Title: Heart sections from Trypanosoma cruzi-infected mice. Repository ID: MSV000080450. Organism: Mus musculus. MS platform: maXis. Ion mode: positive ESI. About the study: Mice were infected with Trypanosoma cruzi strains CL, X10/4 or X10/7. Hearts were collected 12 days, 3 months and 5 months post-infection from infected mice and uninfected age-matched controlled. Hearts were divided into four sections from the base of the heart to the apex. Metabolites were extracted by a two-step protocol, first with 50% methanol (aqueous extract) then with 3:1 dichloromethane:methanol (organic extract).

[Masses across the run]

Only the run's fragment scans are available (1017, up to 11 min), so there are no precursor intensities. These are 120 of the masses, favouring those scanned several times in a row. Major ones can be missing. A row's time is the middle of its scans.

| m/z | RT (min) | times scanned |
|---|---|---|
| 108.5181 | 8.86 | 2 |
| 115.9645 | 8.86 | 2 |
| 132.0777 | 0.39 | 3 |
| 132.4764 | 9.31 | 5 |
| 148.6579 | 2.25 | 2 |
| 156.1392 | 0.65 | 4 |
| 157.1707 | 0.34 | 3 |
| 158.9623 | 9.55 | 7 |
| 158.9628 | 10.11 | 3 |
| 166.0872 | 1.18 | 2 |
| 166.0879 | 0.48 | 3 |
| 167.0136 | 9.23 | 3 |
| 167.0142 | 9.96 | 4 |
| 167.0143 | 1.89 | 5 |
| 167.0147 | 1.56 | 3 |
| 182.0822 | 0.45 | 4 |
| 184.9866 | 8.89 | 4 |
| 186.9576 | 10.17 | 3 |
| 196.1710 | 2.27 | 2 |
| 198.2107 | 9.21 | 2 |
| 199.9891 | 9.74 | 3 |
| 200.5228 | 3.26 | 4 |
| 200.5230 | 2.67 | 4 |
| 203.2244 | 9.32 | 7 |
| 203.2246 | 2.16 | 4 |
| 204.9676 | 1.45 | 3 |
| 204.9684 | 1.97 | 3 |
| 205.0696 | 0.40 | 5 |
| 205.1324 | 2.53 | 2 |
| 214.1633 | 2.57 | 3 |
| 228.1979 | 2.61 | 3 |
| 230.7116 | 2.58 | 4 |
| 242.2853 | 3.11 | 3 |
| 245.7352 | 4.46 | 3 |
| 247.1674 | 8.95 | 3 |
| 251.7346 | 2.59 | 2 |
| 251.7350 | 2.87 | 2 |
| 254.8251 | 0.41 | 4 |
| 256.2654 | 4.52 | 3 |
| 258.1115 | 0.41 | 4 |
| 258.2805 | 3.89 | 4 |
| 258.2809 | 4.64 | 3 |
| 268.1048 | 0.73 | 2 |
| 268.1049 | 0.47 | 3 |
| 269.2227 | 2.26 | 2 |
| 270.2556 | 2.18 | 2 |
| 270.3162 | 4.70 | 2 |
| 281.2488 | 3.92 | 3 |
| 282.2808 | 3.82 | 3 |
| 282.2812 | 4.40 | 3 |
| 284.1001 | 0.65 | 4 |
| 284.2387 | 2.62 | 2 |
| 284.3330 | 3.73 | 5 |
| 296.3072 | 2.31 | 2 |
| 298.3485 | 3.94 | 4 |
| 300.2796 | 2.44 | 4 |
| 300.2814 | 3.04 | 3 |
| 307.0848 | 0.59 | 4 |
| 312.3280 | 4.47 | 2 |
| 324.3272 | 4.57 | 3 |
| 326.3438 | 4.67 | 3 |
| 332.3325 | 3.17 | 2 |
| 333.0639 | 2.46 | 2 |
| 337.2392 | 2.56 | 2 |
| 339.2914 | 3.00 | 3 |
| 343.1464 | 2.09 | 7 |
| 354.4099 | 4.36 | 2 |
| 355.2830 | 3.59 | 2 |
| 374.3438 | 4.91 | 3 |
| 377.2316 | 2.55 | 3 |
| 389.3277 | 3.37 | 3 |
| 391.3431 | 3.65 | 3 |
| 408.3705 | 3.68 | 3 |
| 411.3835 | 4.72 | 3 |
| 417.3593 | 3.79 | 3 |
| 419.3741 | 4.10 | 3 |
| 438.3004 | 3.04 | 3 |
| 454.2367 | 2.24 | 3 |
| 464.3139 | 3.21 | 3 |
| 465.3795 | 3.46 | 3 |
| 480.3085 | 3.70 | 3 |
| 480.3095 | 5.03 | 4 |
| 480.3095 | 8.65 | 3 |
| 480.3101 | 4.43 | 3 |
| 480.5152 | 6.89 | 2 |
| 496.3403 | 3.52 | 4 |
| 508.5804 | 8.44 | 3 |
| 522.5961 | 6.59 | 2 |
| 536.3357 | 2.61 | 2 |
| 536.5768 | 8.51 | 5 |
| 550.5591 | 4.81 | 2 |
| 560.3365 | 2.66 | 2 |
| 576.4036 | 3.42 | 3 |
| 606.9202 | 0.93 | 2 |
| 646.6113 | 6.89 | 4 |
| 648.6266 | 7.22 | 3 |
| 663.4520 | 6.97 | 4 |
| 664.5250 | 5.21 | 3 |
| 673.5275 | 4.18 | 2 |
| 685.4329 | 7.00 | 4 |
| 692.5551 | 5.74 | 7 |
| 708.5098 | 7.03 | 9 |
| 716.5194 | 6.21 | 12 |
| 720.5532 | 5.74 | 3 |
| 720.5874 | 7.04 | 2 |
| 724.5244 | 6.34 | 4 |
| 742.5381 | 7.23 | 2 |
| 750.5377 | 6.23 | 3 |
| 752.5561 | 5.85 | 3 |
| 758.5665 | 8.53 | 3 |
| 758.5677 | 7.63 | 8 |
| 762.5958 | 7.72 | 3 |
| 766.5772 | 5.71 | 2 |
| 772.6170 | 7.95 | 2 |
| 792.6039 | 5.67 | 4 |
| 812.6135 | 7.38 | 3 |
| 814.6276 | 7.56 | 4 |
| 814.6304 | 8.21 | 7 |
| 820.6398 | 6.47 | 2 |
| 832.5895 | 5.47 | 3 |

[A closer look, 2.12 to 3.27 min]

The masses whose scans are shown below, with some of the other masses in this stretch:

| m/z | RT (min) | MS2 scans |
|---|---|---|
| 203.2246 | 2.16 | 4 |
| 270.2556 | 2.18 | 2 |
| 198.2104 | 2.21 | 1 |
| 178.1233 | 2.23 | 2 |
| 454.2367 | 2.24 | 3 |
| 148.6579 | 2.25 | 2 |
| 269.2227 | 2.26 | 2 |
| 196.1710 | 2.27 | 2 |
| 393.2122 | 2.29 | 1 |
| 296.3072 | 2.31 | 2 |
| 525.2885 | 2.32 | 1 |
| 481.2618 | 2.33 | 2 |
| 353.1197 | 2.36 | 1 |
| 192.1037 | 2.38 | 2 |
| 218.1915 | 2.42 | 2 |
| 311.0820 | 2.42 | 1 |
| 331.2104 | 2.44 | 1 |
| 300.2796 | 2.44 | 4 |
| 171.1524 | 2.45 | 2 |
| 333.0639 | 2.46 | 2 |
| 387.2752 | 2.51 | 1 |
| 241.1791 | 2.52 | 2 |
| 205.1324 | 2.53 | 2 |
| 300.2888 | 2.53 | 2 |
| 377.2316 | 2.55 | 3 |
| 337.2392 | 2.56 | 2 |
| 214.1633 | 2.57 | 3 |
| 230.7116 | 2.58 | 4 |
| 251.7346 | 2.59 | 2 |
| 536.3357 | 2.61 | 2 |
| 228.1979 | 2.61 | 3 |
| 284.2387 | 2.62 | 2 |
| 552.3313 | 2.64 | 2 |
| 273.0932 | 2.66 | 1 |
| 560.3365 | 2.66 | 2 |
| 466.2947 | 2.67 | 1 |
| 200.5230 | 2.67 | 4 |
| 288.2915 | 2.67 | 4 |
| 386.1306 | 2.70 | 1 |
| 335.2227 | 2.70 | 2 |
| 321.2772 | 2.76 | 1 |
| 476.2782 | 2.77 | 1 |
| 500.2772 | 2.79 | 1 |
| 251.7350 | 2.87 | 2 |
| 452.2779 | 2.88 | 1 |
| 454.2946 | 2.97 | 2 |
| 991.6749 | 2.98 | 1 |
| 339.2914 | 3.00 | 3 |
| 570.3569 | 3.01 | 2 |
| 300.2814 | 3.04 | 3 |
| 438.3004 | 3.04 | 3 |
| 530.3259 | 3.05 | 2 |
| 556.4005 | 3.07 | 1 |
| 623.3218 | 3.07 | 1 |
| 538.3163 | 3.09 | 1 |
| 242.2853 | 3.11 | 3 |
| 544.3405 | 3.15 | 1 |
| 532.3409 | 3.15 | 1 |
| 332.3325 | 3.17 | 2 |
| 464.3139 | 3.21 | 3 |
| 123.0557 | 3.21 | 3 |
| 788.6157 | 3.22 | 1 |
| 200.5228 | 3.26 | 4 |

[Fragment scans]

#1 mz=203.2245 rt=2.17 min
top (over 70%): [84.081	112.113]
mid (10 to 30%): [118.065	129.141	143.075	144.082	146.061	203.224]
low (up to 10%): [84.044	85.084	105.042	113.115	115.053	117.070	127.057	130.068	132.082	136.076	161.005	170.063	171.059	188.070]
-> Best ion formula, uncertain: C10H27N4+. This scan alone may not settle the call. Some main peaks are unassigned, so the spectrum may be mixed.

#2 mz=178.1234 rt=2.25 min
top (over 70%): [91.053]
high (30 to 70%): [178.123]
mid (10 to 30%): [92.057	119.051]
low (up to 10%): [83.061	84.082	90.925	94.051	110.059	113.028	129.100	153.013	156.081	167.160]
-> Ion formula C11H16NO+; adduct and structure open. This scan alone may not settle the call. (p = 0.95).
Assigned peaks:
- 178.123 C11H16NO+ (precursor)
- 119.051 C8H7O+
- 110.059 C6H8NO+
- 91.053 C7H7+
- 84.082 C5H10N+
Structure candidates for C11H16NO [M]+, most likely first:
- (2-formylphenyl)methyl-trimethylazanium, C[N+](C)(C)Cc1ccccc1C=O (0.16)
- trimethyl(phenacyl)azanium, C[N+](C)(C)CC(=O)c1ccccc1 (0.14)
- trimethyl-(4-methylbenzoyl)azanium, Cc1ccc(C(=O)[N+](C)(C)C)cc1 (0.09)
- none of these (0.61)

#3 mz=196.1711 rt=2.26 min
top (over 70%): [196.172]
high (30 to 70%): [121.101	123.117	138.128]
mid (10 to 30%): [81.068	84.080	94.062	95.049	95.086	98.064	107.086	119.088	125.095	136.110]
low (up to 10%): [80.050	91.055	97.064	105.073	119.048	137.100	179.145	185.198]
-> Best ion formula, uncertain: C12H22NO+. (p = 0.73).
Assigned peaks:
- 196.172 C12H22NO+ (precursor)
- 179.145 C12H19O+
- 138.128 C9H16N+
- 125.095 C8H13O+
- 123.117 C9H15+
- 121.101 C9H13+
- 107.086 C8H11+
- 97.064 C6H9O+
- 95.086 C7H11+
- 95.049 C6H7O+
- 91.055 C7H7+
- 84.080 C5H10N+
- 80.050 C5H6N+
Structure candidates for C12H21NO [M+H]+, most likely first:
- Cornifronin A, CCCCC(C)C=C(C)C=CC(N)=O (0.14)
- Calyxamine B, CC(=O)C=C1CC(C)(C)NC(C)(C)C1 (0.09)
- N,N,3-trimethyl-2-oxatricyclo[3.3.1.13,7]decan-1-amine, CN(C)C12CC3CC(CC(C)(C3)O1)C2 (0.07)
- none of these (0.70)

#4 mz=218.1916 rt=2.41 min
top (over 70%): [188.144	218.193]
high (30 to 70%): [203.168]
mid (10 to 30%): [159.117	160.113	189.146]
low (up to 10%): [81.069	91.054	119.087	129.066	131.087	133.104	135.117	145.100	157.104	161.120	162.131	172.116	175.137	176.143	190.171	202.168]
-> Best ion formula, uncertain: C15H24N+. (p = 0.76).
Assigned peaks:
- 218.193 C15H24N+ (precursor)
- 188.144 C13H18N+
- 176.143 C12H18N+
- 160.113 C11H14N+
- 159.117 C12H15+
- 145.100 C11H13+
- 135.117 C10H15+
- 131.087 C10H11+
- 119.087 C9H11+
- 91.054 C7H7+
- 81.069 C6H9+

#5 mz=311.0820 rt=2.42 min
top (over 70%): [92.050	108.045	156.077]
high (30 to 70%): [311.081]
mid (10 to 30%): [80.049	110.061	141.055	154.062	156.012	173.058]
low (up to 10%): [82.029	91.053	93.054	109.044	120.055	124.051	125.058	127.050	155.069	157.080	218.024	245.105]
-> [M+H]+ of C12H14N4O4S: Sulfadimethoxine, COc1cc(NS(=O)(=O)c2ccc(N)cc2)nc(OC)n1, or an isomer much like it. (p = 0.95).
Assigned peaks:
- 311.081 C12H15N4O4S+ (precursor)
- 245.105 C12H13N4O2+
- 218.024 C6H8N3O4S+
- 173.058 C6H9N2O4+
- 156.077 C6H10N3O2+
- 156.012 C6H6NO2S+
- 154.062 C6H8N3O2+
- 141.055 C7H9O3+
- 127.050 C5H7N2O2+
- 124.051 C5H6N3O+
- 120.055 C6H6N3+
- 110.061 C6H8NO+
- 108.045 C6H6NO+
- 92.050 C6H6N+
- 91.053 C7H7+
- 82.029 C4H4NO+
- 80.049 C5H6N+
Structure candidates for C12H14N4O4S [M+H]+, most likely first:
- Sulfadimethoxine, COc1cc(NS(=O)(=O)c2ccc(N)cc2)nc(OC)n1 (0.47)
- sulphamoprine, COc1cc(OC)nc(NS(=O)(=O)c2ccc(N)cc2)n1 (0.09)
- Sulfadoxine, COc1ncnc(NS(=O)(=O)c2ccc(N)cc2)c1OC (0.05)
- none of these (0.39)

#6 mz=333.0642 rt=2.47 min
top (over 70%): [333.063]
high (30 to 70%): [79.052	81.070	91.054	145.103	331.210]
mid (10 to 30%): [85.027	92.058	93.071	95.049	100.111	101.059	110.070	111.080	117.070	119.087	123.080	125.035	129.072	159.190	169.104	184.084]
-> Appears at about the same time as scan 5, and together they fit one molecule, C12H14N4O4S, as [M+H]+ there and [M+Na]+ here. Likely Sulfadimethoxine, COc1cc(NS(=O)(=O)c2ccc(N)cc2)nc(OC)n1 or a close isomer (C12H14N4O4S, [M+Na]+). Another ion of the same compound would help confirm this. (p = 0.72).
Assigned peaks:
- 333.063 C12H14N4NaO4S+ (precursor)
- 123.080 C8H11O+
- 119.087 C9H11+
- 117.070 C9H9+
- 111.080 C7H11O+
- 101.059 C5H9O2+
- 95.049 C6H7O+
- 93.071 C7H9+
- 91.054 C7H7+
- 81.070 C6H9+

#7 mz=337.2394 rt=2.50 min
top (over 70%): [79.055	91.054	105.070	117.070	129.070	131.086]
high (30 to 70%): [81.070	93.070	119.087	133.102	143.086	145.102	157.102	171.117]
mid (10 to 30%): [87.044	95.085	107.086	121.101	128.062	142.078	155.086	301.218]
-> Tentatively dinoprost, CCCCCC(O)C=CC1C(O)CC(O)C1CC=CCCCC(=O)O (C20H34O5, [M+H-H2O]+). (p = 0.53).
Assigned peaks:
- 301.218 C20H29O2+
- 171.117 C13H15+
- 157.102 C12H13+
- 155.086 C12H11+
- 145.102 C11H13+
- 143.086 C11H11+
- 133.102 C10H13+
- 131.086 C10H11+
- 129.070 C10H9+
- 121.101 C9H13+
- 119.087 C9H11+
- 117.070 C9H9+
- 107.086 C8H11+
- 105.070 C8H9+
- 95.085 C7H11+
- 93.070 C7H9+
- 91.054 C7H7+
- 87.044 C4H7O2+
- 81.070 C6H9+
- 79.055 C6H7+
Structure candidates, most likely first:
- dinoprost, CCCCCC(O)C=CC1C(O)CC(O)C1CC=CCCCC(=O)O as [M+H-H2O]+ (0.53)
- PGB1, CCCCCC(O)C=CC1=C(CCCCCCC(=O)O)C(=O)CC1 as [M+H]+ (0.11)
- 5-F2c-IsoP, CCCCCC=CCC1C(O)CC(O)C1C=CC(O)CCCC(=O)O as [M+H-H2O]+ (0.05)
- none of these (0.31)

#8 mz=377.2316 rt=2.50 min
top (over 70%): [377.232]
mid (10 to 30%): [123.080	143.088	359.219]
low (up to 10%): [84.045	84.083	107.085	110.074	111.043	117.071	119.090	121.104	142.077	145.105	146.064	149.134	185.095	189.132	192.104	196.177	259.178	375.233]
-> Best ion formula, uncertain: C22H33O5+. This scan alone may not settle the call.

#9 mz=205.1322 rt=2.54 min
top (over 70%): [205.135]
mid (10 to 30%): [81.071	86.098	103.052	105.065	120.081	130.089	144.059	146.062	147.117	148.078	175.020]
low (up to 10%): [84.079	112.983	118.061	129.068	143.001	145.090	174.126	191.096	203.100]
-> Best ion formula, uncertain: C12H17N2O+. This scan alone may not settle the call.

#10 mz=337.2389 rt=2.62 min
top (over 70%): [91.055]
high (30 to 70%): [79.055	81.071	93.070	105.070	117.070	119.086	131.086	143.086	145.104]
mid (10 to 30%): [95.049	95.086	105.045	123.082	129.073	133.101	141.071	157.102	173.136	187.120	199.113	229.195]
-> Ion formula C20H33O4+; adduct and structure open. (p = 1.00).
Assigned peaks:
- 229.195 C17H25+
- 157.102 C12H13+
- 143.086 C11H11+
- 141.071 C11H9+
- 133.101 C10H13+
- 131.086 C10H11+
- 123.082 C8H11O+
- 119.086 C9H11+
- 117.070 C9H9+
- 105.070 C8H9+
- 95.086 C7H11+
- 95.049 C6H7O+
- 93.070 C7H9+
- 91.055 C7H7+
- 81.071 C6H9+
- 79.055 C6H7+

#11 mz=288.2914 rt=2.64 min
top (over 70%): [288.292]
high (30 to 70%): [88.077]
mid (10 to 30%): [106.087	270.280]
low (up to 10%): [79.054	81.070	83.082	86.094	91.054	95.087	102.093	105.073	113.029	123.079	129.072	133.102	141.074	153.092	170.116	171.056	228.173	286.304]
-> Best ion formula, uncertain: C17H38NO2+.

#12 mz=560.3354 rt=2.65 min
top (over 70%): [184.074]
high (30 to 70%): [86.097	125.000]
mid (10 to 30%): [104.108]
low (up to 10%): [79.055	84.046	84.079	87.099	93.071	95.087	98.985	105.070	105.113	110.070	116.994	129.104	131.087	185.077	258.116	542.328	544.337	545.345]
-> C28H51NO8P+; most likely C28H50NO8P as [M+H]+. No structure assigned. (p = 0.95).
Assigned peaks:
- 542.328 C28H49NO7P+
- 104.108 C5H14NO+
- 98.985 H4O4P+
- 86.097 C5H12N+
- 84.079 C5H10N+

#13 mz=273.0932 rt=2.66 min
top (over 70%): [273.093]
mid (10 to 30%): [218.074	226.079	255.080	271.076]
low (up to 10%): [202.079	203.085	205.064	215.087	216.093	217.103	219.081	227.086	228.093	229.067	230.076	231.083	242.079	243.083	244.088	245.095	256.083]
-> Ion formula C19H13O2+; adduct and structure open. (p = 1.00).
Assigned peaks:
- 273.093 C19H13O2+ (precursor)
- 255.080 C19H11O+
- 245.095 C18H13O+
- 243.083 C18H11O+
- 231.083 C17H11O+
- 229.067 C17H9O+
- 227.086 C18H11+
- 219.081 C16H11O+
- 217.103 C17H13+
- 215.087 C17H11+
- 205.064 C15H9O+

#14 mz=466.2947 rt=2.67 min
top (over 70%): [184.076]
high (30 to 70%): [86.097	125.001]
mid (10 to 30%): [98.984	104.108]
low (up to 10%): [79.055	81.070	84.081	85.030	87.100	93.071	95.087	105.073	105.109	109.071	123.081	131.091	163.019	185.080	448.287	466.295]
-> C22H45NO7P+; most likely C22H44NO7P as [M+H]+. No structure assigned. (p = 0.90).
Assigned peaks:
- 466.295 C22H45NO7P+ (precursor)
- 448.287 C22H43NO6P+
- 104.108 C5H14NO+
- 98.984 H4O4P+
- 93.071 C7H9+
- 86.097 C5H12N+
- 84.081 C5H10N+

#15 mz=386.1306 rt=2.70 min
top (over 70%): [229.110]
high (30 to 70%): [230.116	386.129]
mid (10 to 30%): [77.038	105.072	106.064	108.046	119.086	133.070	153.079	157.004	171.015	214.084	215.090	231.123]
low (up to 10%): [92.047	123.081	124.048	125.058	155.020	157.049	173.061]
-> C18H20N5O3S+; most likely C18H19N5O3S as [M+H]+. No structure assigned. (p = 0.70).
Assigned peaks:
- 386.129 C18H20N5O3S+ (precursor)
- 215.090 C14H15S+
- 173.061 C11H9O2+
- 157.049 C8H5N4+
- 155.020 C4H3N4O3+
- 133.070 C6H13OS+
- 123.081 C8H11O+
- 119.086 C9H11+
- 106.064 C7H8N+
- 77.038 C6H5+

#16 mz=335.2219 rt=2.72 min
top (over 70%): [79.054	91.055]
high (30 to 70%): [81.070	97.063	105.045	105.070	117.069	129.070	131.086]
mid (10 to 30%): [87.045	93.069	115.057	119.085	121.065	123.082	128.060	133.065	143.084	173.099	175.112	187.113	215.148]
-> C20H31O4+; most likely C20H30O4 as [M+H]+. No structure assigned. (p = 0.71).
Assigned peaks:
- 187.113 C13H15O+
- 175.112 C12H15O+
- 133.065 C9H9O+
- 131.086 C10H11+
- 129.070 C10H9+
- 123.082 C8H11O+
- 121.065 C8H9O+
- 119.085 C9H11+
- 117.069 C9H9+
- 105.070 C8H9+
- 93.069 C7H9+
- 91.055 C7H7+
- 87.045 C4H7O2+
- 81.070 C6H9+
- 79.054 C6H7+
Structure candidates for C20H32O5 [M+H-H2O]+, most likely first:
- 15-keto Prostaglandin E1, CCCCCC(=O)C=CC1C(O)CC(=O)C1CCCCCCC(=O)O (0.18)
- none of these (0.82)

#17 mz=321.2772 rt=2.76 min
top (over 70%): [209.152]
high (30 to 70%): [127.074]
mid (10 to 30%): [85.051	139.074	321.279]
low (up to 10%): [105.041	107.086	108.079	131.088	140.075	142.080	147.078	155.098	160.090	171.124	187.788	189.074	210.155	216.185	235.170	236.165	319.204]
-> Best ion formula, uncertain: C21H37O2+. This scan alone may not settle the call. (p = 0.79).
Assigned peaks:
- 321.279 C21H37O2+ (precursor)
- 209.152 C13H21O2+
- 139.074 C8H11O2+
- 127.074 C7H11O2+
- 107.086 C8H11+
Structure candidates for C21H36O2 [M+H]+, most likely first:
- pregnanediol, CC(O)C1CCC2C3CCC4CC(O)CCC4(C)C3CCC12C (0.16)
- none of these (0.84)

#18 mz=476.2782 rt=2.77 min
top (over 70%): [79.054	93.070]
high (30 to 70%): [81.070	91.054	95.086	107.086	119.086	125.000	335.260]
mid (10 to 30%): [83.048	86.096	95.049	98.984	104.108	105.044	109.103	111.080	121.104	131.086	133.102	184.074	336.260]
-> Ion formula C23H43NO7P+; adduct and structure open. (p = 0.91).
Assigned peaks:
- 335.260 C21H35O3+
- 133.102 C10H13+
- 131.086 C10H11+
- 119.086 C9H11+
- 111.080 C7H11O+
- 109.103 C8H13+
- 107.086 C8H11+
- 104.108 C5H14NO+
- 98.984 H4O4P+
- 95.086 C7H11+
- 95.049 C6H7O+
- 93.070 C7H9+
- 91.054 C7H7+
- 86.096 C5H12N+
- 83.048 C5H7O+
- 81.070 C6H9+
- 79.054 C6H7+

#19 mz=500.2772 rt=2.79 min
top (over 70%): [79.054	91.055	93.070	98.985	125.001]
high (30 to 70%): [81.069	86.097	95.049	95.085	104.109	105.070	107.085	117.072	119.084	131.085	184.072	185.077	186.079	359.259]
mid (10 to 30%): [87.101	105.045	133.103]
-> Ion formula C25H43NO7P+; adduct and structure open. (p = 0.96).
Assigned peaks:
- 359.259 C23H35O3+
- 133.103 C10H13+
- 131.085 C10H11+
- 119.084 C9H11+
- 107.085 C8H11+
- 105.070 C8H9+
- 104.109 C5H14NO+
- 98.985 H4O4P+
- 95.085 C7H11+
- 95.049 C6H7O+
- 93.070 C7H9+
- 91.055 C7H7+
- 86.097 C5H12N+
- 81.069 C6H9+
- 79.054 C6H7+

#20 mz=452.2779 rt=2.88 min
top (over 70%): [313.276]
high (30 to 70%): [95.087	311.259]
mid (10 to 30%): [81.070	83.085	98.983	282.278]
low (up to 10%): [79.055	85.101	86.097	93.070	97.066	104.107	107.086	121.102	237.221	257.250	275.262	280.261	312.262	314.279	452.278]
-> C21H43NO7P+; most likely C21H42NO7P as [M+H]+. No structure assigned. (p = 0.92).
Assigned peaks:
- 452.278 C21H43NO7P+ (precursor)
- 313.276 C19H37O3+
- 311.259 C19H35O3+
- 282.278 C18H36NO+
- 121.102 C9H13+
- 104.107 C5H14NO+
- 98.983 H4O4P+
- 95.087 C7H11+
- 93.070 C7H9+
- 85.101 C6H13+
- 83.085 C6H11+
- 81.070 C6H9+
- 79.055 C6H7+

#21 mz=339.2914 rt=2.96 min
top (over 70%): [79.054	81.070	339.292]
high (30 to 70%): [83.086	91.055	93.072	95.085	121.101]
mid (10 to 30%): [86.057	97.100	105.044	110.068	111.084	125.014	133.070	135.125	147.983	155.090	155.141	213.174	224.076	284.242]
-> Best ion formula, uncertain: C21H39O3+. (p = 0.73).
Assigned peaks:
- 339.292 C21H39O3+ (precursor)
- 121.101 C9H13+
- 97.100 C7H13+
- 95.085 C7H11+
- 93.072 C7H9+
- 91.055 C7H7+
- 83.086 C6H11+
- 81.070 C6H9+
- 79.054 C6H7+

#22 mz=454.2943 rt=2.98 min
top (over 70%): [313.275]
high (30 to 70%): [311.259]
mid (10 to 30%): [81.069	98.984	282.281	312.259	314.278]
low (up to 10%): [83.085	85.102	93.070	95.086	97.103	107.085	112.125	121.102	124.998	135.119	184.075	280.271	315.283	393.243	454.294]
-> Probably LPE 16:0, C21H44NO7P, as [M+H]+. (p = 0.79).
Assigned peaks:
- 454.294 C21H45NO7P+ (precursor)
- 313.275 C19H37O3+
- 311.259 C19H35O3+
- 282.281 C18H36NO+
- 135.119 C10H15+
- 121.102 C9H13+
- 98.984 H4O4P+
- 95.086 C7H11+
- 93.070 C7H9+
- 85.102 C6H13+
- 83.085 C6H11+
- 81.069 C6H9+

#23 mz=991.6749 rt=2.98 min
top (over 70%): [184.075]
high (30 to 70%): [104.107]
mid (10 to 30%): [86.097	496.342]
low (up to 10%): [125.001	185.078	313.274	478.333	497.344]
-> Ion formula C48H101N2O14P2+; adduct and structure open. (p = 0.98).
Assigned peaks:
- 104.107 C5H14NO+
- 86.097 C5H12N+

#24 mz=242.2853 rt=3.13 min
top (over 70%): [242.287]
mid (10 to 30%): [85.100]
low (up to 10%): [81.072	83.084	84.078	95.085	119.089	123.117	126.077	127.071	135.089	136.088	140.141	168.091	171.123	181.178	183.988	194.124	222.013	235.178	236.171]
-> Best ion formula, uncertain: C16H36N+.

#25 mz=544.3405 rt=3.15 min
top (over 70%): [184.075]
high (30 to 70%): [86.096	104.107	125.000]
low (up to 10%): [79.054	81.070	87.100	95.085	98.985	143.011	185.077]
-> Tentatively the lipid LPC 20:4 (C28H50NO7P, [M+H]+). (p = 0.61).
Assigned peaks:
- 104.107 C5H14NO+
- 98.985 H4O4P+
- 86.096 C5H12N+

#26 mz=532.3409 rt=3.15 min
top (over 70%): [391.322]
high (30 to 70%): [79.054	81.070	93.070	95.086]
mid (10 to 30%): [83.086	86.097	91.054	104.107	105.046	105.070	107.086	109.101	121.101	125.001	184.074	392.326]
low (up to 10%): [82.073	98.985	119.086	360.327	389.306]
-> Ion formula C27H51NO7P+; adduct and structure open. (p = 0.99).
Assigned peaks:
- 391.322 C25H43O3+
- 389.306 C25H41O3+
- 360.327 C24H42NO+
- 121.101 C9H13+
- 119.086 C9H11+
- 109.101 C8H13+
- 107.086 C8H11+
- 105.070 C8H9+
- 104.107 C5H14NO+
- 98.985 H4O4P+
- 95.086 C7H11+
- 93.070 C7H9+
- 91.054 C7H7+
- 86.097 C5H12N+
- 83.086 C6H11+
- 81.070 C6H9+
- 79.054 C6H7+

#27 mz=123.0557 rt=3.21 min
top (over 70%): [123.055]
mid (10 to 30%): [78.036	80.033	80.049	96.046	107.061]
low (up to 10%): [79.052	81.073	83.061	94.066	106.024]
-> Tentatively Nicotinamide, NC(=O)c1cccnc1 (C6H6N2O, [M+H]+). (p = 0.56).
Assigned peaks:
- 123.055 C6H7N2O+ (precursor)
- 96.046 C5H6NO+
- 80.049 C5H6N+
- 78.036 C5H4N+
Structure candidates for C6H6N2O [M+H]+, most likely first:
- Nicotinamide, NC(=O)c1cccnc1 (0.56)
- Isonicotinamide, NC(=O)c1ccncc1 (0.12)
- 5H-imidazo[2,1-b][1,3]oxazine, C1=COc2nccn2C1 (0.11)
- none of these (0.21)

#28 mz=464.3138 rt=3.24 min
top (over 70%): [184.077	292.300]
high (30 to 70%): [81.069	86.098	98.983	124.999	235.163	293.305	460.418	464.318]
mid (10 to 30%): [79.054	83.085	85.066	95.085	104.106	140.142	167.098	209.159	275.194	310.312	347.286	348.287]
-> Tentatively the lipid LPE O-18:2 (C23H46NO6P, [M+H]+). This scan alone may not settle the call. (p = 0.67).
Assigned peaks:
- 464.318 C23H47NO6P+ (precursor)
- 310.312 C20H40NO+
- 292.300 C20H38N+
- 140.142 C9H18N+
- 104.106 C5H14NO+
- 98.983 H4O4P+
- 95.085 C7H11+
- 86.098 C5H12N+
- 85.066 C5H9O+
- 83.085 C6H11+
- 81.069 C6H9+
- 79.054 C6H7+

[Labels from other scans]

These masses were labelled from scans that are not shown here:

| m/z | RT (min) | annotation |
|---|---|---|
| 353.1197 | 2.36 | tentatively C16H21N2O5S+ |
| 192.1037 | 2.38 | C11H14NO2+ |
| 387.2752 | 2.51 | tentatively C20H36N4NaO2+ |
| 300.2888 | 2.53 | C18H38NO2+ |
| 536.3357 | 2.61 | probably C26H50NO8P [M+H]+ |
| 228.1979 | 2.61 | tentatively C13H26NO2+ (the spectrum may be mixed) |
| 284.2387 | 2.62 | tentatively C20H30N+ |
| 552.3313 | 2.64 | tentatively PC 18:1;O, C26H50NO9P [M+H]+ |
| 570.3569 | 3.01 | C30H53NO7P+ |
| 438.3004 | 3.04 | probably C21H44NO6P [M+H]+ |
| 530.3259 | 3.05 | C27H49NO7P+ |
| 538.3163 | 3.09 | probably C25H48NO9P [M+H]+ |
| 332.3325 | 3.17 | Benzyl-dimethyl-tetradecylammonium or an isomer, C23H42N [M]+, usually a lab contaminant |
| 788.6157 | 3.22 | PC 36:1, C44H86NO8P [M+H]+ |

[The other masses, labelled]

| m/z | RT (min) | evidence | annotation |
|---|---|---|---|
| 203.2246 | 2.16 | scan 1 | tentatively C10H27N4+ (the spectrum may be mixed) |
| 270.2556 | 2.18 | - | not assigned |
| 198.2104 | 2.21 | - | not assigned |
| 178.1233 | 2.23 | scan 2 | probably C11H16NO+ |
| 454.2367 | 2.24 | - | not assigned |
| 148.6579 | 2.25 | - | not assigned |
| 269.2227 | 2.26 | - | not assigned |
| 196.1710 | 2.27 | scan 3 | tentatively C12H22NO+ |
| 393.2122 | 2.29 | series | probably an ethoxylated polymer, one of a series with steps of C2H4O |
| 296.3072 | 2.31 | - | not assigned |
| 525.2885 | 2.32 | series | probably an ethoxylated polymer, one of a series with steps of C2H4O |
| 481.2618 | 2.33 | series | probably an ethoxylated polymer, one of a series with steps of C2H4O |
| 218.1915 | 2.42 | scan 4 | tentatively C15H24N+ |
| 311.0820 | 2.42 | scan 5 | Sulfadimethoxine or an isomer, C12H14N4O4S [M+H]+, often an added standard |
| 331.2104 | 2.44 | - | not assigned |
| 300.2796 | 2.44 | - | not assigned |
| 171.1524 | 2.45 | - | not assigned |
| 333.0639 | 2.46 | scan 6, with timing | probably [M+Na]+ of the molecule that gives 311.0820 (Sulfadimethoxine or an isomer), often an added standard |
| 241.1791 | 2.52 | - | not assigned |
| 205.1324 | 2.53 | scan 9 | tentatively C12H17N2O+ |
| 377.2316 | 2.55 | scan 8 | tentatively C22H33O5+ |
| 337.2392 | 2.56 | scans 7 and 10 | tentatively dinoprost, C20H34O5 [M+H-H2O]+ |
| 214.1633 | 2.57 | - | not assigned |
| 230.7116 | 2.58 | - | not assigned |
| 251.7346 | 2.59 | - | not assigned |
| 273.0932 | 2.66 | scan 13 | C19H13O2+ |
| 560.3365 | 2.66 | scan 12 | probably C28H50NO8P [M+H]+ |
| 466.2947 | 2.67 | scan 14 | probably C22H44NO7P [M+H]+ |
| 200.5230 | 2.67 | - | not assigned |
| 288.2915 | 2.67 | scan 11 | tentatively C17H38NO2+ |
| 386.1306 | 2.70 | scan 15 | probably C18H19N5O3S [M+H]+ |
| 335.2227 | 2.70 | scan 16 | probably C20H30O4 [M+H]+ |
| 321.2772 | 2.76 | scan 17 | tentatively C21H37O2+ |
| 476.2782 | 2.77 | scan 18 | C23H43NO7P+ |
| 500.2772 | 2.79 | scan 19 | C25H43NO7P+ |
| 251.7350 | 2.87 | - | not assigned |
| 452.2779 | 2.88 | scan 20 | probably C21H42NO7P [M+H]+ |
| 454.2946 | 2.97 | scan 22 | likely LPE 16:0, C21H44NO7P [M+H]+ |
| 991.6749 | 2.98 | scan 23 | C48H101N2O14P2+ |
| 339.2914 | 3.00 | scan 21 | tentatively C21H39O3+ |
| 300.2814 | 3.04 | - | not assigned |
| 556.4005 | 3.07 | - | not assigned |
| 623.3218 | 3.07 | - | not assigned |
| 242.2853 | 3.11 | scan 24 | tentatively C16H36N+ |
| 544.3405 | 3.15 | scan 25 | tentatively LPC 20:4, C28H50NO7P [M+H]+ |
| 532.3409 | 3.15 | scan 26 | C27H51NO7P+ |
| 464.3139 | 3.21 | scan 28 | tentatively LPE O-18:2, C23H46NO6P [M+H]+ |
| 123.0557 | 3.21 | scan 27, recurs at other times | tentatively Nicotinamide, C6H6N2O [M+H]+ (perhaps background, or a peak's tail) |
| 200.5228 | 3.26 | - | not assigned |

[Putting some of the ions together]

- At 2.42 min, 2 masses probably come from one molecule, Sulfadimethoxine or an isomer (C12H14N4O4S), often an added standard: 311.0820 [M+H]+ and 333.0639 [M+Na]+.